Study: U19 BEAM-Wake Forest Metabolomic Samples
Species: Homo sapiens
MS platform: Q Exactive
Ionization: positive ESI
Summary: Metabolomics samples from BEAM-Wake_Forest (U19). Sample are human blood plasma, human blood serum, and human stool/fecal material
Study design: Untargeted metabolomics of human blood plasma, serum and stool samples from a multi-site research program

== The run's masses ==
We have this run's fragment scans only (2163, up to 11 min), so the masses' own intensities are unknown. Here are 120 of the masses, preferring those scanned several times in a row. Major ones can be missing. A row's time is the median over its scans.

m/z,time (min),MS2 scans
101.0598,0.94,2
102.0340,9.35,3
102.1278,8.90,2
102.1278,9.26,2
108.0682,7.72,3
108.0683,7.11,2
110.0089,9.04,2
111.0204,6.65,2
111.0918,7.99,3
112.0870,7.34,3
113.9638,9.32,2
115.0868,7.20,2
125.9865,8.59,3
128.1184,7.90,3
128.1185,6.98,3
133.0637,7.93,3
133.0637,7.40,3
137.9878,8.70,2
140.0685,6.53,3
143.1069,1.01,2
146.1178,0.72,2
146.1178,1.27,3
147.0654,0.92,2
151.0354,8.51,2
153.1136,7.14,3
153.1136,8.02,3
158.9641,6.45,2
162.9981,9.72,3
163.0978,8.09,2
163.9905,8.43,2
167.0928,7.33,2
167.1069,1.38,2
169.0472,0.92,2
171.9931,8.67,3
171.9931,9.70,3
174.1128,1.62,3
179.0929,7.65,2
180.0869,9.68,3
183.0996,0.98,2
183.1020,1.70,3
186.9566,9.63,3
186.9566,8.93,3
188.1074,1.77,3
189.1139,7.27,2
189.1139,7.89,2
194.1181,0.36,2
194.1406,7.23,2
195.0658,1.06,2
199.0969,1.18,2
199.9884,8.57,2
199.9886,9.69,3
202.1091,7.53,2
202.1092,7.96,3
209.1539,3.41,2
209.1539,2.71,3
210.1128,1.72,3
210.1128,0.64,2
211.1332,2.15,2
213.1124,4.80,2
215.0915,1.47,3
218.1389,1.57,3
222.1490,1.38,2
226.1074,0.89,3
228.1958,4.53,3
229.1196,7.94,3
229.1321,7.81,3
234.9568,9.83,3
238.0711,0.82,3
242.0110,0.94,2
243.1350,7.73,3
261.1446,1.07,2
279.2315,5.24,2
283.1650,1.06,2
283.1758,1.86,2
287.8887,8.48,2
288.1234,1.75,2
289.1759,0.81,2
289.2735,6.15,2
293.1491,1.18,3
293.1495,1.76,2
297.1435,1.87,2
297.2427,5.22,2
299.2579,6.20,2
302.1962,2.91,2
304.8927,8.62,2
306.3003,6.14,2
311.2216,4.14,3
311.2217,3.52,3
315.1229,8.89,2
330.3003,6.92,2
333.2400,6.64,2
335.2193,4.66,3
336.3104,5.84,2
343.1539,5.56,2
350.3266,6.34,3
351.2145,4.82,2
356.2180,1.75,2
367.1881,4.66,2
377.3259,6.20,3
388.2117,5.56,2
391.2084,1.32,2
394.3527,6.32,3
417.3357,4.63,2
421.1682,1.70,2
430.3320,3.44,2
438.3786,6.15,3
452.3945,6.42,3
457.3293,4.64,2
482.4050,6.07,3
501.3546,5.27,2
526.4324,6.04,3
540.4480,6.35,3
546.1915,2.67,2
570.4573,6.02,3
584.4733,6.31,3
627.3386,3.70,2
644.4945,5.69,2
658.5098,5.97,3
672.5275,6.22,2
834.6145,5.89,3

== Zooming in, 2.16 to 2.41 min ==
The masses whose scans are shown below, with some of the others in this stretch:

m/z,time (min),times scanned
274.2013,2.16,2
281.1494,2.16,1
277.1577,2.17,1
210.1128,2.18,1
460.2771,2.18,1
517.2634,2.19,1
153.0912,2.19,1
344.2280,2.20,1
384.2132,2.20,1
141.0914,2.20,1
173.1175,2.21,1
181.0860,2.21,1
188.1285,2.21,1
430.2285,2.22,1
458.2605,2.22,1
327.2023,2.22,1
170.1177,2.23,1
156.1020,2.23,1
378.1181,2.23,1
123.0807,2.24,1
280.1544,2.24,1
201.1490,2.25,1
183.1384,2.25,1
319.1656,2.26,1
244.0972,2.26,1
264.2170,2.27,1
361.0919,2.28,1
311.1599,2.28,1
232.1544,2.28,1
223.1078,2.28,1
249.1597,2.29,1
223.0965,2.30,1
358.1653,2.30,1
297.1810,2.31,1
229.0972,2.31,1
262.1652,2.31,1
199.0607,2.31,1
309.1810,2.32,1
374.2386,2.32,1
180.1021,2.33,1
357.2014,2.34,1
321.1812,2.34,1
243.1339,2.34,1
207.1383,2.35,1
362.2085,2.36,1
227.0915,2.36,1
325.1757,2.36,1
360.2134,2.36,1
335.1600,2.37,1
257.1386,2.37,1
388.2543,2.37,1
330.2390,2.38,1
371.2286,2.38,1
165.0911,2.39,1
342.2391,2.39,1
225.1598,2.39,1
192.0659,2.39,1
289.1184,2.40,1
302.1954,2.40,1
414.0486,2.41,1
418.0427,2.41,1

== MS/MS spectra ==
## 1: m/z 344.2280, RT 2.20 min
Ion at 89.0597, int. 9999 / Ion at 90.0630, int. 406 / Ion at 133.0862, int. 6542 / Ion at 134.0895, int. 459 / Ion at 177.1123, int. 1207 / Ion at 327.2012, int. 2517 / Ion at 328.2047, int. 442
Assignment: [M+NH4]+ of C14H30O8: heptaethylene glycol, OCCOCCOCCOCCOCCOCCOCCO, or an isomer much like it. Likely class: Organooxygen compounds.
Ranked candidates for C14H30O8 [M+NH4]+: 48% heptaethylene glycol, OCCOCCOCCOCCOCCOCCOCCO | 52% other

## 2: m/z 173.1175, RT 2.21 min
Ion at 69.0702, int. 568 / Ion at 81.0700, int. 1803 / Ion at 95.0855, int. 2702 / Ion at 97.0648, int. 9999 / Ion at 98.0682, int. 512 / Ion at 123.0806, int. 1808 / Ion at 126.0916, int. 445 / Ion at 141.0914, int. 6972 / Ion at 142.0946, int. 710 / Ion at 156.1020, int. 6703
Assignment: C9H17O3+; most likely C9H16O3 as [M+H]+. No structure assigned.
Ranked candidates for C9H16O3 [M+H]+: 11% methyl 3-(oxan-3-yl)propanoate, COC(=O)CCC1CCCOC1 | 89% other

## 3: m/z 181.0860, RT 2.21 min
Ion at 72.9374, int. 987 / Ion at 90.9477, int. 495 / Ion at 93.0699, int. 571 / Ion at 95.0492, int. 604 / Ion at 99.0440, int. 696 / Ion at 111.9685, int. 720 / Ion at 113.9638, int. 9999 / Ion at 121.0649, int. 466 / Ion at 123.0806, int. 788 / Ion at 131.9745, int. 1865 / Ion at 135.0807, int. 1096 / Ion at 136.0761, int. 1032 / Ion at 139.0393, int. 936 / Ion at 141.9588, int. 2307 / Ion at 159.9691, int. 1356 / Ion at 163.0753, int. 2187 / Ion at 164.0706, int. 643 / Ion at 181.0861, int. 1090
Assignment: Best ion formula, uncertain: C10H13O3+. Some main peaks are unassigned, so the spectrum may be mixed.

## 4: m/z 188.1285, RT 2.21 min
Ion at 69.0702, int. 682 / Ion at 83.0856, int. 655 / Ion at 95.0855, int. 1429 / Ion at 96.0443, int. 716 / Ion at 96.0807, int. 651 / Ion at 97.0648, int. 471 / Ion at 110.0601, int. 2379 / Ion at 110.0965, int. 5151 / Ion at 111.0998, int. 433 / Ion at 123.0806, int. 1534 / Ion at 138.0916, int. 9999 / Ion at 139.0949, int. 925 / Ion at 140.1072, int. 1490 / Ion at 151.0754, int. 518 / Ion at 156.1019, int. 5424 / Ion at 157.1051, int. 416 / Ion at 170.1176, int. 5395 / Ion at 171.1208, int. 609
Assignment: Composition C9H18NO3+; not identified further.

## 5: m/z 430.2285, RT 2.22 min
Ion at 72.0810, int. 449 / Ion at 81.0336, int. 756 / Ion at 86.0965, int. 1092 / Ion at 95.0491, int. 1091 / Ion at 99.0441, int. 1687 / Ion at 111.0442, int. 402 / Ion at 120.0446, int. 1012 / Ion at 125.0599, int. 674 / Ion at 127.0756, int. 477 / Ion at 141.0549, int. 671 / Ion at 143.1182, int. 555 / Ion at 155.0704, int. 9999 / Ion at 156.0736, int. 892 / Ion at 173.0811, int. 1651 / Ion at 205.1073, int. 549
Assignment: C17H36NO11+; most likely C17H32O11 as [M+NH4]+. No structure assigned.

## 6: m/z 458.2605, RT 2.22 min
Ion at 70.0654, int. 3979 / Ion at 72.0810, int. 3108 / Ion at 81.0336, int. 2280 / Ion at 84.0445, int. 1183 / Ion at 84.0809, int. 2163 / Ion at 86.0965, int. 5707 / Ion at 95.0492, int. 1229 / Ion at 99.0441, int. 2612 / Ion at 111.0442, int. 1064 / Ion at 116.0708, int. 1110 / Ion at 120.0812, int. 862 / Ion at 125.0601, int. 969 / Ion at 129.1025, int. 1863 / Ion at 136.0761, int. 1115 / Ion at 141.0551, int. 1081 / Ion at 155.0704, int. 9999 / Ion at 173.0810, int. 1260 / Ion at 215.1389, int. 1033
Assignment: Composition C19H40NO11+; not identified further. Likely class: Organooxygen compounds.

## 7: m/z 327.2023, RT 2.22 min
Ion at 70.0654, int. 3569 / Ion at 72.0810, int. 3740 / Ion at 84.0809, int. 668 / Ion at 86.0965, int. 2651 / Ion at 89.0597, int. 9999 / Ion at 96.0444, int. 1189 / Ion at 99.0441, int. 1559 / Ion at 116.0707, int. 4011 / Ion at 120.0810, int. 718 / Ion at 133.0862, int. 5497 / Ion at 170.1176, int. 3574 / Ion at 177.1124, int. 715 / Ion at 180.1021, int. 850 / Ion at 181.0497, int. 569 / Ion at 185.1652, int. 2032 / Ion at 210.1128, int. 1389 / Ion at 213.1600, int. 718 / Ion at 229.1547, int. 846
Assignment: Appears at about the same time as scan 1, and the two masses fit one molecule, C14H30O8, as [M+NH4]+ there and [M+H]+ here. From this scan alone: Ranked ion formulas (unconfirmed): C15H27N4O4+, score 0.36. Small ions: 170.1176 C9H16NO2+, 133.0862 C6H13O3+, 116.0707 C5H10NO2+, 89.0597 C4H9O2+, 72.0810 C4H10N+. Possible markers: 133.0862 (polyethylene glycol unit), 89.0597 (polyethylene glycol unit).

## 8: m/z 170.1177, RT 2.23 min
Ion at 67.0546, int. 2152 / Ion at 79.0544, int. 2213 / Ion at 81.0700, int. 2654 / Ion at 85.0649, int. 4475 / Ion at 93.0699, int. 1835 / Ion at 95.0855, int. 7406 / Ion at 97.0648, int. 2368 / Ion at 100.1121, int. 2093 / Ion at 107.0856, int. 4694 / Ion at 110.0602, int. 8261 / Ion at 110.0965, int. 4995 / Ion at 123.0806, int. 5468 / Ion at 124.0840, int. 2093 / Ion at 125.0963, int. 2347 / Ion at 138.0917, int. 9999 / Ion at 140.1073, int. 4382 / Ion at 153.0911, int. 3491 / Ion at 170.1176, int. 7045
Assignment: Composition C9H16NO2+; not identified further.

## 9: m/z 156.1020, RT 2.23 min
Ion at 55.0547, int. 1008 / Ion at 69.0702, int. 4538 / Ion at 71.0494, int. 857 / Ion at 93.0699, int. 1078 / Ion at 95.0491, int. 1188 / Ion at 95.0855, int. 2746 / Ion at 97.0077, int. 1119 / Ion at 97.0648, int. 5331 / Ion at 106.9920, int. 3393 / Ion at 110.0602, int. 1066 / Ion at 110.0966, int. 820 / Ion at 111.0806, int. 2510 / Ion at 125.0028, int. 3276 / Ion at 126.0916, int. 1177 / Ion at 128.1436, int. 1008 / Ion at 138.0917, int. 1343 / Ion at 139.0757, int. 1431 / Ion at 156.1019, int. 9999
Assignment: Composition C8H14NO2+; not identified further.

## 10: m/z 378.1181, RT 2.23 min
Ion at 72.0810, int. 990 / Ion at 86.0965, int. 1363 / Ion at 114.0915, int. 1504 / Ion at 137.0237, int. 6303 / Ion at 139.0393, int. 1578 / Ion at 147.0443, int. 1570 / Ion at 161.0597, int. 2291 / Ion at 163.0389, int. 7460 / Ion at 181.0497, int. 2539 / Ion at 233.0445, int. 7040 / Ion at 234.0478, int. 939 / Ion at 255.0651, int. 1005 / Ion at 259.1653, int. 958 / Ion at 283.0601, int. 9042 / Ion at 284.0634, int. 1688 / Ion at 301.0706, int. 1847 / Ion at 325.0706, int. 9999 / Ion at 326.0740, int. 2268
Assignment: C18H20NO8+; most likely C18H16O8 as [M+NH4]+. No structure assigned.
Ranked candidates for C18H16O8 [M+NH4]+: 6% O=C(O)C1C(c2ccc(O)c(O)c2)C(C(=O)O)C1c1ccc(O)c(O)c1 | 5% O=C(O)CC(C(=Cc1ccc(O)c(O)c1)C(=O)O)c1ccc(O)c(O)c1 (in silico) | 89% other

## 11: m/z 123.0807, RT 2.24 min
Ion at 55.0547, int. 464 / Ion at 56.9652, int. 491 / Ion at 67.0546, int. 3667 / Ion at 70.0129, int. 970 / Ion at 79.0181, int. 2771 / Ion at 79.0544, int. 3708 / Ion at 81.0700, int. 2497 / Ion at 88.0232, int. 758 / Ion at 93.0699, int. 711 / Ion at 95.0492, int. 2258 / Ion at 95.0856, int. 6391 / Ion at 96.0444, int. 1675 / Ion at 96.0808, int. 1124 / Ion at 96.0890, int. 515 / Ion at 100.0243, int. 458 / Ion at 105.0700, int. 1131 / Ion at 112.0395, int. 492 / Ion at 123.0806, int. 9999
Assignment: C8H11O+; most likely C8H10O as [M+H]+. No structure assigned.

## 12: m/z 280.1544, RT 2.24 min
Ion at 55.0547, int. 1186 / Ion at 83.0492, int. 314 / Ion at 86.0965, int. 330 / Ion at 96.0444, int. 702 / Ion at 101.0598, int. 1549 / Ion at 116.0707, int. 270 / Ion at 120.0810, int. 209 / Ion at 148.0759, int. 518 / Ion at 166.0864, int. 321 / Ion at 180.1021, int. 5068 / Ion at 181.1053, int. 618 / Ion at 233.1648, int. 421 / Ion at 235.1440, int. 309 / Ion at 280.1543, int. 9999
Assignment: Fragment formulas: 180.1021 C10H14NO2+, 148.0759 C9H10NO+, 101.0598 C5H9O2+, 96.0444 C5H6NO+, 86.0965 C5H12N+, 55.0547 C4H7+. Best ion formula, uncertain: C15H22NO4+.

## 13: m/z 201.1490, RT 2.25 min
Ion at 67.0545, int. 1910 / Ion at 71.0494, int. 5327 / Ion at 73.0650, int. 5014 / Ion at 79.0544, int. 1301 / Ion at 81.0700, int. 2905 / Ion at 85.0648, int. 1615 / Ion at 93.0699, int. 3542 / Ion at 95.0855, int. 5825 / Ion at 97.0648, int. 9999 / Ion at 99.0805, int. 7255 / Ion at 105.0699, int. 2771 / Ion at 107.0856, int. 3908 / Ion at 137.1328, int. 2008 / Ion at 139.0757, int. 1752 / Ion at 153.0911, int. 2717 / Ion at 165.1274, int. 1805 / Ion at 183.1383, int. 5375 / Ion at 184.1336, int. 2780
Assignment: Composition C11H21O3+; not identified further.

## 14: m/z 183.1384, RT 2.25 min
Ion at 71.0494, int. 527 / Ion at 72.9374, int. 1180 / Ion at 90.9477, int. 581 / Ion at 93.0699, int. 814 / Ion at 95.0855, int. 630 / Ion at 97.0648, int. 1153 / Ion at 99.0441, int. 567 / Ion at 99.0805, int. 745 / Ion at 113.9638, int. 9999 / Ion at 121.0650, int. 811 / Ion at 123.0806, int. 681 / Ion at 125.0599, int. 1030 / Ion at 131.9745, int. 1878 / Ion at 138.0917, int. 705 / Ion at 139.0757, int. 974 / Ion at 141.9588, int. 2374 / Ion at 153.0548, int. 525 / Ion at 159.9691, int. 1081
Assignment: Composition C11H19O2+; not identified further. This scan alone may not settle the call. Some main peaks are unassigned, so the spectrum may be mixed.

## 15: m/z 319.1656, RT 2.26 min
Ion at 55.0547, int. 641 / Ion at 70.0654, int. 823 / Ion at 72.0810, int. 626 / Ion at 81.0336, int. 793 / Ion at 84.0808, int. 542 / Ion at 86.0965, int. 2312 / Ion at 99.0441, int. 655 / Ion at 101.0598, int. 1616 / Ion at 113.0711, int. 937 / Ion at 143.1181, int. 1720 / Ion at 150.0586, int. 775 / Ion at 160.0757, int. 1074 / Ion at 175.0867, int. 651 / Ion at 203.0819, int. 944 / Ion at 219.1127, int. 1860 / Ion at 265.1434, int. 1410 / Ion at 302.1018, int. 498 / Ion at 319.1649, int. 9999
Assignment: Best ion formula, uncertain: C17H23N2O4+. This scan alone may not settle the call.

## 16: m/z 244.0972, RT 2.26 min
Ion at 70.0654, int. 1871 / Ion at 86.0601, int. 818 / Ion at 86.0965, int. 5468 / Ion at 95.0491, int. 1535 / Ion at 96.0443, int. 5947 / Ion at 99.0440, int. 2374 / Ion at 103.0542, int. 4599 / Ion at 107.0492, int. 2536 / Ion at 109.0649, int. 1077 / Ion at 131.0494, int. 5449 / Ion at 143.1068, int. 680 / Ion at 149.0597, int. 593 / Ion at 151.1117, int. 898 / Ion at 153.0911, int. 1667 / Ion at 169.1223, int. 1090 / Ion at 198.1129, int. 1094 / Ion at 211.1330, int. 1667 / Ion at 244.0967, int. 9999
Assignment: Peaks explained: 131.0494 C9H7O+, 107.0492 C7H7O+, 103.0542 C8H7+, 99.0440 C5H7O2+, 96.0443 C5H6NO+, 70.0654 C4H8N+. Best ion formula, uncertain: C14H14NO3+.
Ranked candidates for C14H14NO3 [M]+: 38% 2-(3-hydroxypyridin-1-ium-1-yl)-3-phenylpropanoate, O=C(O)C(Cc1ccccc1)[n+]1cccc(O)c1 | 62% other

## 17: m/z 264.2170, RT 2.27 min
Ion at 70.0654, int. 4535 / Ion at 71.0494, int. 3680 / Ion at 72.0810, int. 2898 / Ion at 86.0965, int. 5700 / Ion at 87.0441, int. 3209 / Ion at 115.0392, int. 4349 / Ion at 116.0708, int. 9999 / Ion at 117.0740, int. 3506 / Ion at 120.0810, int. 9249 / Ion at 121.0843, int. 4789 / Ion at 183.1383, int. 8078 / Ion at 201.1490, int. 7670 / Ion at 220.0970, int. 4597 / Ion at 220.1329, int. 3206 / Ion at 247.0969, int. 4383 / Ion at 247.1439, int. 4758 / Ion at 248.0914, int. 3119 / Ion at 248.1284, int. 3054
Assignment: Best ion formula, uncertain: C13H30NO4+.

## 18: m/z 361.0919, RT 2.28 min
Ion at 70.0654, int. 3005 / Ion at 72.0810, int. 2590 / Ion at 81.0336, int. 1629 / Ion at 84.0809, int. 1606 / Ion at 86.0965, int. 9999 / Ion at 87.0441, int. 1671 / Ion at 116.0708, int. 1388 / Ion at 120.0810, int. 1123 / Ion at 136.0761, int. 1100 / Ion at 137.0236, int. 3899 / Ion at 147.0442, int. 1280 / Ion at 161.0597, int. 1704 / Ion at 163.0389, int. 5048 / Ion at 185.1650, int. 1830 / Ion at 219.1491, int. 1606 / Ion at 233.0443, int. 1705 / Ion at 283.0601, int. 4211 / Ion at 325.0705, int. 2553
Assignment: Comes out with scan 10, and the two masses fit one molecule, C18H16O8, as [M+NH4]+ there and [M+H]+ here. From this scan alone: Losses from the precursor: 2 H2O to 325.0705. Small ions: 87.0441 C4H7O2+, 86.0965 C5H12N+, 81.0336 C5H5O+, 72.0810 C4H10N+, 70.0654 C4H8N+. Possible markers: 86.0965 (leucine or isoleucine immonium), 70.0654 (proline immonium).

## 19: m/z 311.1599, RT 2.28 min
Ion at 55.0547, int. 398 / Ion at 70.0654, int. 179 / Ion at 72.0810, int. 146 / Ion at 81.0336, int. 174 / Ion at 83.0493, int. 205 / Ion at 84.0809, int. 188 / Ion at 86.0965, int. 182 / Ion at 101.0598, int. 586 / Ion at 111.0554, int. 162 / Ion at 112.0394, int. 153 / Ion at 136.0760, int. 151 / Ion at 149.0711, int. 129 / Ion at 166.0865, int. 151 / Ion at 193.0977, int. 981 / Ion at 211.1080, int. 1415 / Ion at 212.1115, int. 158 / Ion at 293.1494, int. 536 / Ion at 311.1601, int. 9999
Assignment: Peaks explained: 293.1494 C15H21N2O4+, 211.1080 C10H15N2O3+, 193.0977 C10H13N2O2+, 101.0598 C5H9O2+, 83.0493 C5H7O+, 55.0547 C4H7+. Best ion formula, uncertain: C15H23N2O5+.
Ranked candidates for C15H22N2O5 [M+H]+: 31% 5-[[3-(4-carboxybutoxy)-2-pyridinyl]amino]pentanoic acid, O=C(O)CCCCNc1ncccc1OCCCCC(=O)O | 3% O=C(O)CCCCN(CCCCC(=O)O)c1ncccc1O (in silico) | 66% other

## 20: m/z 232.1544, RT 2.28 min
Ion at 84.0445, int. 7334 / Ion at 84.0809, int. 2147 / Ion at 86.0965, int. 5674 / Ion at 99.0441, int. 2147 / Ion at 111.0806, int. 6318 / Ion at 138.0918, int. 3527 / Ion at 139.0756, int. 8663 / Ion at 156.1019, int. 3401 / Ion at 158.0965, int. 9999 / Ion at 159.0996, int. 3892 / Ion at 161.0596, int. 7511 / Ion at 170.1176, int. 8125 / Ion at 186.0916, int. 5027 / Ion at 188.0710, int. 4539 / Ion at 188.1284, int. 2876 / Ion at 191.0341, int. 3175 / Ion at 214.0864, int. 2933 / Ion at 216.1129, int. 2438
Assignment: Composition C11H22NO4+; not identified further. This scan alone may not settle the call.

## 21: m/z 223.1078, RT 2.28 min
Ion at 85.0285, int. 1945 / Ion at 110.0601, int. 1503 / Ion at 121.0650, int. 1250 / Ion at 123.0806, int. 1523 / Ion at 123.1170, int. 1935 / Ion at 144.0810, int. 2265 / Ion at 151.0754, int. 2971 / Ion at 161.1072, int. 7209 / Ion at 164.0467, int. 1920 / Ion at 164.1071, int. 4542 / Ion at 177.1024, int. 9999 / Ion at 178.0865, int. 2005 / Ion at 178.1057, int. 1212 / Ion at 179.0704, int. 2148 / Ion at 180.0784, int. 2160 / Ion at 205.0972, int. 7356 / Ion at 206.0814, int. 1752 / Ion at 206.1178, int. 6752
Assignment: C11H15N2O3+; most likely C11H14N2O3 as [M+H]+. No structure assigned.
Ranked candidates for C11H14N2O3 [M+H]+: 17% Glycyl-phenylalanine, NCC(=O)NC(Cc1ccccc1)C(=O)O | 3% 3-methyl-2-[(pyridin-3-yl)formamido]butanoic acid, CC(C)C(NC(=O)c1cccnc1)C(=O)O | 3% 3-methyl-2-(pyridine-2-carbonylamino)butanoic acid, CC(C)C(NC(=O)c1ccccn1)C(=O)O | 77% other

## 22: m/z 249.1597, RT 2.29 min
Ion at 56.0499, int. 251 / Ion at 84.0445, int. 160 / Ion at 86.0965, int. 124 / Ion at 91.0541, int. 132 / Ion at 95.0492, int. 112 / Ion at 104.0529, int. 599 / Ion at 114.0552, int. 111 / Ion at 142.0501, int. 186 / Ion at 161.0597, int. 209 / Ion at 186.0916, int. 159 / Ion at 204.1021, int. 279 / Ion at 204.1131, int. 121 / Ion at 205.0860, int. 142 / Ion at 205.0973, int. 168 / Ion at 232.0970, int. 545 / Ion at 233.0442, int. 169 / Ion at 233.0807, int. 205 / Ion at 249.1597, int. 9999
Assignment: Best ion formula, uncertain: C14H21N2O2+. This scan alone may not settle the call.

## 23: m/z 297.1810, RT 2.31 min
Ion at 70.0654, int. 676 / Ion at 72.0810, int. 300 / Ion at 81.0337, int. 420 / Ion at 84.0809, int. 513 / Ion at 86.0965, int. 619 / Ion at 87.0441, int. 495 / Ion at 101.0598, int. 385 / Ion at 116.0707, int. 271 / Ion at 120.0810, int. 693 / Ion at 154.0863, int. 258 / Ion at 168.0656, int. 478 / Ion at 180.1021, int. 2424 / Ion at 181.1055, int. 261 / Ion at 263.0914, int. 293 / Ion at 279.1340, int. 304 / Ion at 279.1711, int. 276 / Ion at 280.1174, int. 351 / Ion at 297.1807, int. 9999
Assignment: C15H25N2O4+; most likely C15H24N2O4 as [M+H]+. No structure assigned.

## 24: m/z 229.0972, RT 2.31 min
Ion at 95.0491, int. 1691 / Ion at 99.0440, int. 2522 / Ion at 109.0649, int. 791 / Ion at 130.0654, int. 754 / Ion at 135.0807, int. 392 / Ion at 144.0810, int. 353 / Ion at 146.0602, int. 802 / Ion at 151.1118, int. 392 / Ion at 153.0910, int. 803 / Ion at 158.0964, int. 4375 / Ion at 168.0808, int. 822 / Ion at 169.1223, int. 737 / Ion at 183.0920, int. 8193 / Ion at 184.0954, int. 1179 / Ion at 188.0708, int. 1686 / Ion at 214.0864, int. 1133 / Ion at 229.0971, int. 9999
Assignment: Composition C13H13N2O2+; not identified further.

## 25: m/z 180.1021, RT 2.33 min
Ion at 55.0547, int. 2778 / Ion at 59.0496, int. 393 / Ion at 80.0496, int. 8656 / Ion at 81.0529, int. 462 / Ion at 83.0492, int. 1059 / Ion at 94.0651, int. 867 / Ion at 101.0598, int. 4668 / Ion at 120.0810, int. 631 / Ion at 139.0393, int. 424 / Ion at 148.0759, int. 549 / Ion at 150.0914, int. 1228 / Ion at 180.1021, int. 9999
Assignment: Composition C10H14NO2+; not identified further.

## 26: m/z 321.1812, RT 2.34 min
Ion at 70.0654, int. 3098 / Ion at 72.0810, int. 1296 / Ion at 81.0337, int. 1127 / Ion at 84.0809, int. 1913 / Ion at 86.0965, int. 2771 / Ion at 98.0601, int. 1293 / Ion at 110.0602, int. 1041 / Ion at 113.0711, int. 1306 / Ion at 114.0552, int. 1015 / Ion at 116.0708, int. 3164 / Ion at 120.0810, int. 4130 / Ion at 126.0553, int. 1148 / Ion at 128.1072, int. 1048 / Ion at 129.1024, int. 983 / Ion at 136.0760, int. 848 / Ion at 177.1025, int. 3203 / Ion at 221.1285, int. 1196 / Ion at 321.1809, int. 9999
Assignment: Best ion formula, uncertain: C17H25N2O4+. This ion alone may not settle the call.

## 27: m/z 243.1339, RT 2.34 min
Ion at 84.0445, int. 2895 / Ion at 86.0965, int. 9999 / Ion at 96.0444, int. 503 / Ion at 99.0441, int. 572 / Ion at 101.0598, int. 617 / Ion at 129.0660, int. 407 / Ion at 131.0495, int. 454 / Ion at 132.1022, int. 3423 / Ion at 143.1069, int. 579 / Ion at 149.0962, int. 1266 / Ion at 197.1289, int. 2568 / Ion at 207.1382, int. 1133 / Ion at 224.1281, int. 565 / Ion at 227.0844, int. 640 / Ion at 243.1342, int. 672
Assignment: Composition C11H19N2O4+; not identified further. Likely class: Carboxylic acids and derivatives.

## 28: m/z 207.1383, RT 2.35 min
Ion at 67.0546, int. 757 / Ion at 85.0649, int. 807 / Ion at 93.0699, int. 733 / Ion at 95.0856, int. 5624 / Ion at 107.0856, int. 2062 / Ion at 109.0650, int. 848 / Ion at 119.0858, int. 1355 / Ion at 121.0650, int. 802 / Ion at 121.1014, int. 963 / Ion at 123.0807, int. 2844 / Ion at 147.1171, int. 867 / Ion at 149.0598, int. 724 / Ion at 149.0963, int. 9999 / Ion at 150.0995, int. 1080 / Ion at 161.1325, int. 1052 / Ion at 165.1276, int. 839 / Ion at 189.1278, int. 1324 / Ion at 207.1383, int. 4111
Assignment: Composition C13H19O2+; not identified further.

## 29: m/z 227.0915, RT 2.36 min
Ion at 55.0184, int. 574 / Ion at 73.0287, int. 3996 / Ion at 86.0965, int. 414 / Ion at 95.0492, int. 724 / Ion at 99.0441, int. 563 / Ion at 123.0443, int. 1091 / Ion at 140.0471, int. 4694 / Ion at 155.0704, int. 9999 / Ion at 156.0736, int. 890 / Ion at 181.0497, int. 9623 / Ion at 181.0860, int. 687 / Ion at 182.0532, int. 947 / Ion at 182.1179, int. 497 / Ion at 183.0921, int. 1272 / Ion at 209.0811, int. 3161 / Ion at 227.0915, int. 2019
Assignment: Fragments: 181.0497 C9H9O4+, 155.0704 C8H11O3+, 73.0287 C3H5O2+. C11H15O5+; most likely C11H14O5 as [M+H]+. No structure assigned. Likely class: Organooxygen compounds.
Ranked candidates for C11H14O5 [M+H]+: 44% COc1cc(C(=O)CCO)cc(OC)c1O | 3% COc1cc(C(=O)CCO)cc(CO)c1O | 53% other

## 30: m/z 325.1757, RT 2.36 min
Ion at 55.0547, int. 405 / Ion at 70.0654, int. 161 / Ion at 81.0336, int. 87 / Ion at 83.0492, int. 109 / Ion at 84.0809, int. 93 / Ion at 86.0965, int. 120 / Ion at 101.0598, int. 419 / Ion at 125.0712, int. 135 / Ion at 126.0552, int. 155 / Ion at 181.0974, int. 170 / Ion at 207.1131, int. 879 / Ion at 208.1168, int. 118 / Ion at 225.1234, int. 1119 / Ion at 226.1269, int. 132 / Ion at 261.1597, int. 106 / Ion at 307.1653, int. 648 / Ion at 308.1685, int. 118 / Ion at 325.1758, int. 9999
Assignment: Best ion formula, uncertain: C16H25N2O5+.

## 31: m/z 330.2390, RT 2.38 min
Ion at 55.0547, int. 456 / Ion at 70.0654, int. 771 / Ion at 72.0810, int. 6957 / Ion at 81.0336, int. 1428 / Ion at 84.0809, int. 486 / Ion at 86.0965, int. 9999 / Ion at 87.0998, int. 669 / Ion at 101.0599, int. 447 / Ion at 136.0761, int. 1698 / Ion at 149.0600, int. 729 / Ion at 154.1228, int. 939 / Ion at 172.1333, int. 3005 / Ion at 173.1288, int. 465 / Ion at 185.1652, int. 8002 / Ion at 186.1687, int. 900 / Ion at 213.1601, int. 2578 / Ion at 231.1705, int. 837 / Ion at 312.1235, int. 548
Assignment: Assigned ions: 185.1652 C10H21N2O+, 86.0965 C5H12N+. C16H32N3O4+; most likely C16H31N3O4 as [M+H]+. No structure assigned.

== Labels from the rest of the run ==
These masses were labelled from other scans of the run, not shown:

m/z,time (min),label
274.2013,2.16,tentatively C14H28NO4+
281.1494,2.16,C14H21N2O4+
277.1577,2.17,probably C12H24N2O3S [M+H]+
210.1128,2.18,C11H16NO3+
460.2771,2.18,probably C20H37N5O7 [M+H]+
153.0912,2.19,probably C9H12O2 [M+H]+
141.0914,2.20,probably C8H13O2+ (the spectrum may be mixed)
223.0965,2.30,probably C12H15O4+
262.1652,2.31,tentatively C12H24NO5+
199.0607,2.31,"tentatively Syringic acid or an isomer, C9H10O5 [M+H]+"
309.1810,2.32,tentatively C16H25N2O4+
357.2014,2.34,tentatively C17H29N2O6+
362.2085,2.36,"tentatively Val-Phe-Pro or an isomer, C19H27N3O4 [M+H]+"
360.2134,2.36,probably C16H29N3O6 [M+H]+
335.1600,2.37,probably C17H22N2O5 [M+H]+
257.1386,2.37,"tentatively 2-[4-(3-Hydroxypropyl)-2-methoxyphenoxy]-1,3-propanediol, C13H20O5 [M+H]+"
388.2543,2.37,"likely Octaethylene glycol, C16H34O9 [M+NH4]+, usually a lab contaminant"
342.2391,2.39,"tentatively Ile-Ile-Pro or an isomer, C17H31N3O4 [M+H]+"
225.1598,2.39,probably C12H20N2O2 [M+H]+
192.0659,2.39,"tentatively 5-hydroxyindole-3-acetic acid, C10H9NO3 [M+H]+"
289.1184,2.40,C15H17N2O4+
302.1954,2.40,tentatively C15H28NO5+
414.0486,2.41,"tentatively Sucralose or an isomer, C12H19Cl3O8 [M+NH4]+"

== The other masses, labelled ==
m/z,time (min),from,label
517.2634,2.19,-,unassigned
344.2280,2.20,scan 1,"heptaethylene glycol or an isomer, C14H30O8 [M+NH4]+, usually a lab contaminant"
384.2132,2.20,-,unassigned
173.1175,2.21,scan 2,probably C9H16O3 [M+H]+
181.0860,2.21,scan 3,tentatively C10H13O3+ (the spectrum may be mixed)
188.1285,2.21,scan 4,C9H18NO3+
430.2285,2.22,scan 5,probably C17H32O11 [M+NH4]+
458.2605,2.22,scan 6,C19H40NO11+
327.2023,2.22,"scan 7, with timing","probably [M+H]+ of the molecule that gives 344.2280 (heptaethylene glycol or an isomer), usually a lab contaminant"
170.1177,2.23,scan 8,C9H16NO2+
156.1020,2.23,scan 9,C8H14NO2+
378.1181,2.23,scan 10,probably C18H16O8 [M+NH4]+
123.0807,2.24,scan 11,probably C8H10O [M+H]+
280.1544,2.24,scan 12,tentatively C15H22NO4+
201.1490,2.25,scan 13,C11H21O3+
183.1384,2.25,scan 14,probably C11H19O2+ (the spectrum may be mixed)
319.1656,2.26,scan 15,tentatively C17H23N2O4+
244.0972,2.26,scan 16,tentatively C14H14NO3+
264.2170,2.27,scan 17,tentatively C13H30NO4+
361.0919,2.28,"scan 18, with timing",probably [M+H]+ of the molecule that gives 378.1181 (C18H16O8)
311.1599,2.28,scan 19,tentatively C15H23N2O5+
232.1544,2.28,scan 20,probably C11H22NO4+
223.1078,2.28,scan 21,probably C11H14N2O3 [M+H]+
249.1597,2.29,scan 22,tentatively C14H21N2O2+
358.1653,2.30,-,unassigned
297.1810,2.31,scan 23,probably C15H24N2O4 [M+H]+
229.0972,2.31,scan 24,C13H13N2O2+
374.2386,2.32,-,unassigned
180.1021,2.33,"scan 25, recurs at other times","C10H14NO2+ (perhaps background, or a peak's tail)"
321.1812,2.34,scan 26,tentatively C17H25N2O4+
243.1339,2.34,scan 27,C11H19N2O4+
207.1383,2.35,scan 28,C13H19O2+
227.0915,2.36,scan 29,probably C11H14O5 [M+H]+
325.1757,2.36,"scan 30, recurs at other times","tentatively C16H25N2O5+ (perhaps background, or a peak's tail)"
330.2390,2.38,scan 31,probably C16H31N3O4 [M+H]+
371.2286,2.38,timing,"probably [M+H]+ of the molecule that gives 388.2543 (likely Octaethylene glycol), usually a lab contaminant"
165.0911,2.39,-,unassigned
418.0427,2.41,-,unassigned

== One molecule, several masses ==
- At 2.20 min, 2 masses probably come from one molecule, heptaethylene glycol or an isomer (C14H30O8), usually a lab contaminant: 344.2280 [M+NH4]+ and 327.2023 [M+H]+.
- At 2.23 min, 2 masses probably come from one molecule, C18H16O8: 378.1181 [M+NH4]+ and 361.0919 [M+H]+.
- At 2.37 min, 2 masses probably come from one molecule, likely Octaethylene glycol (C16H34O9), usually a lab contaminant: 388.2543 [M+NH4]+ and 371.2286 [M+H]+.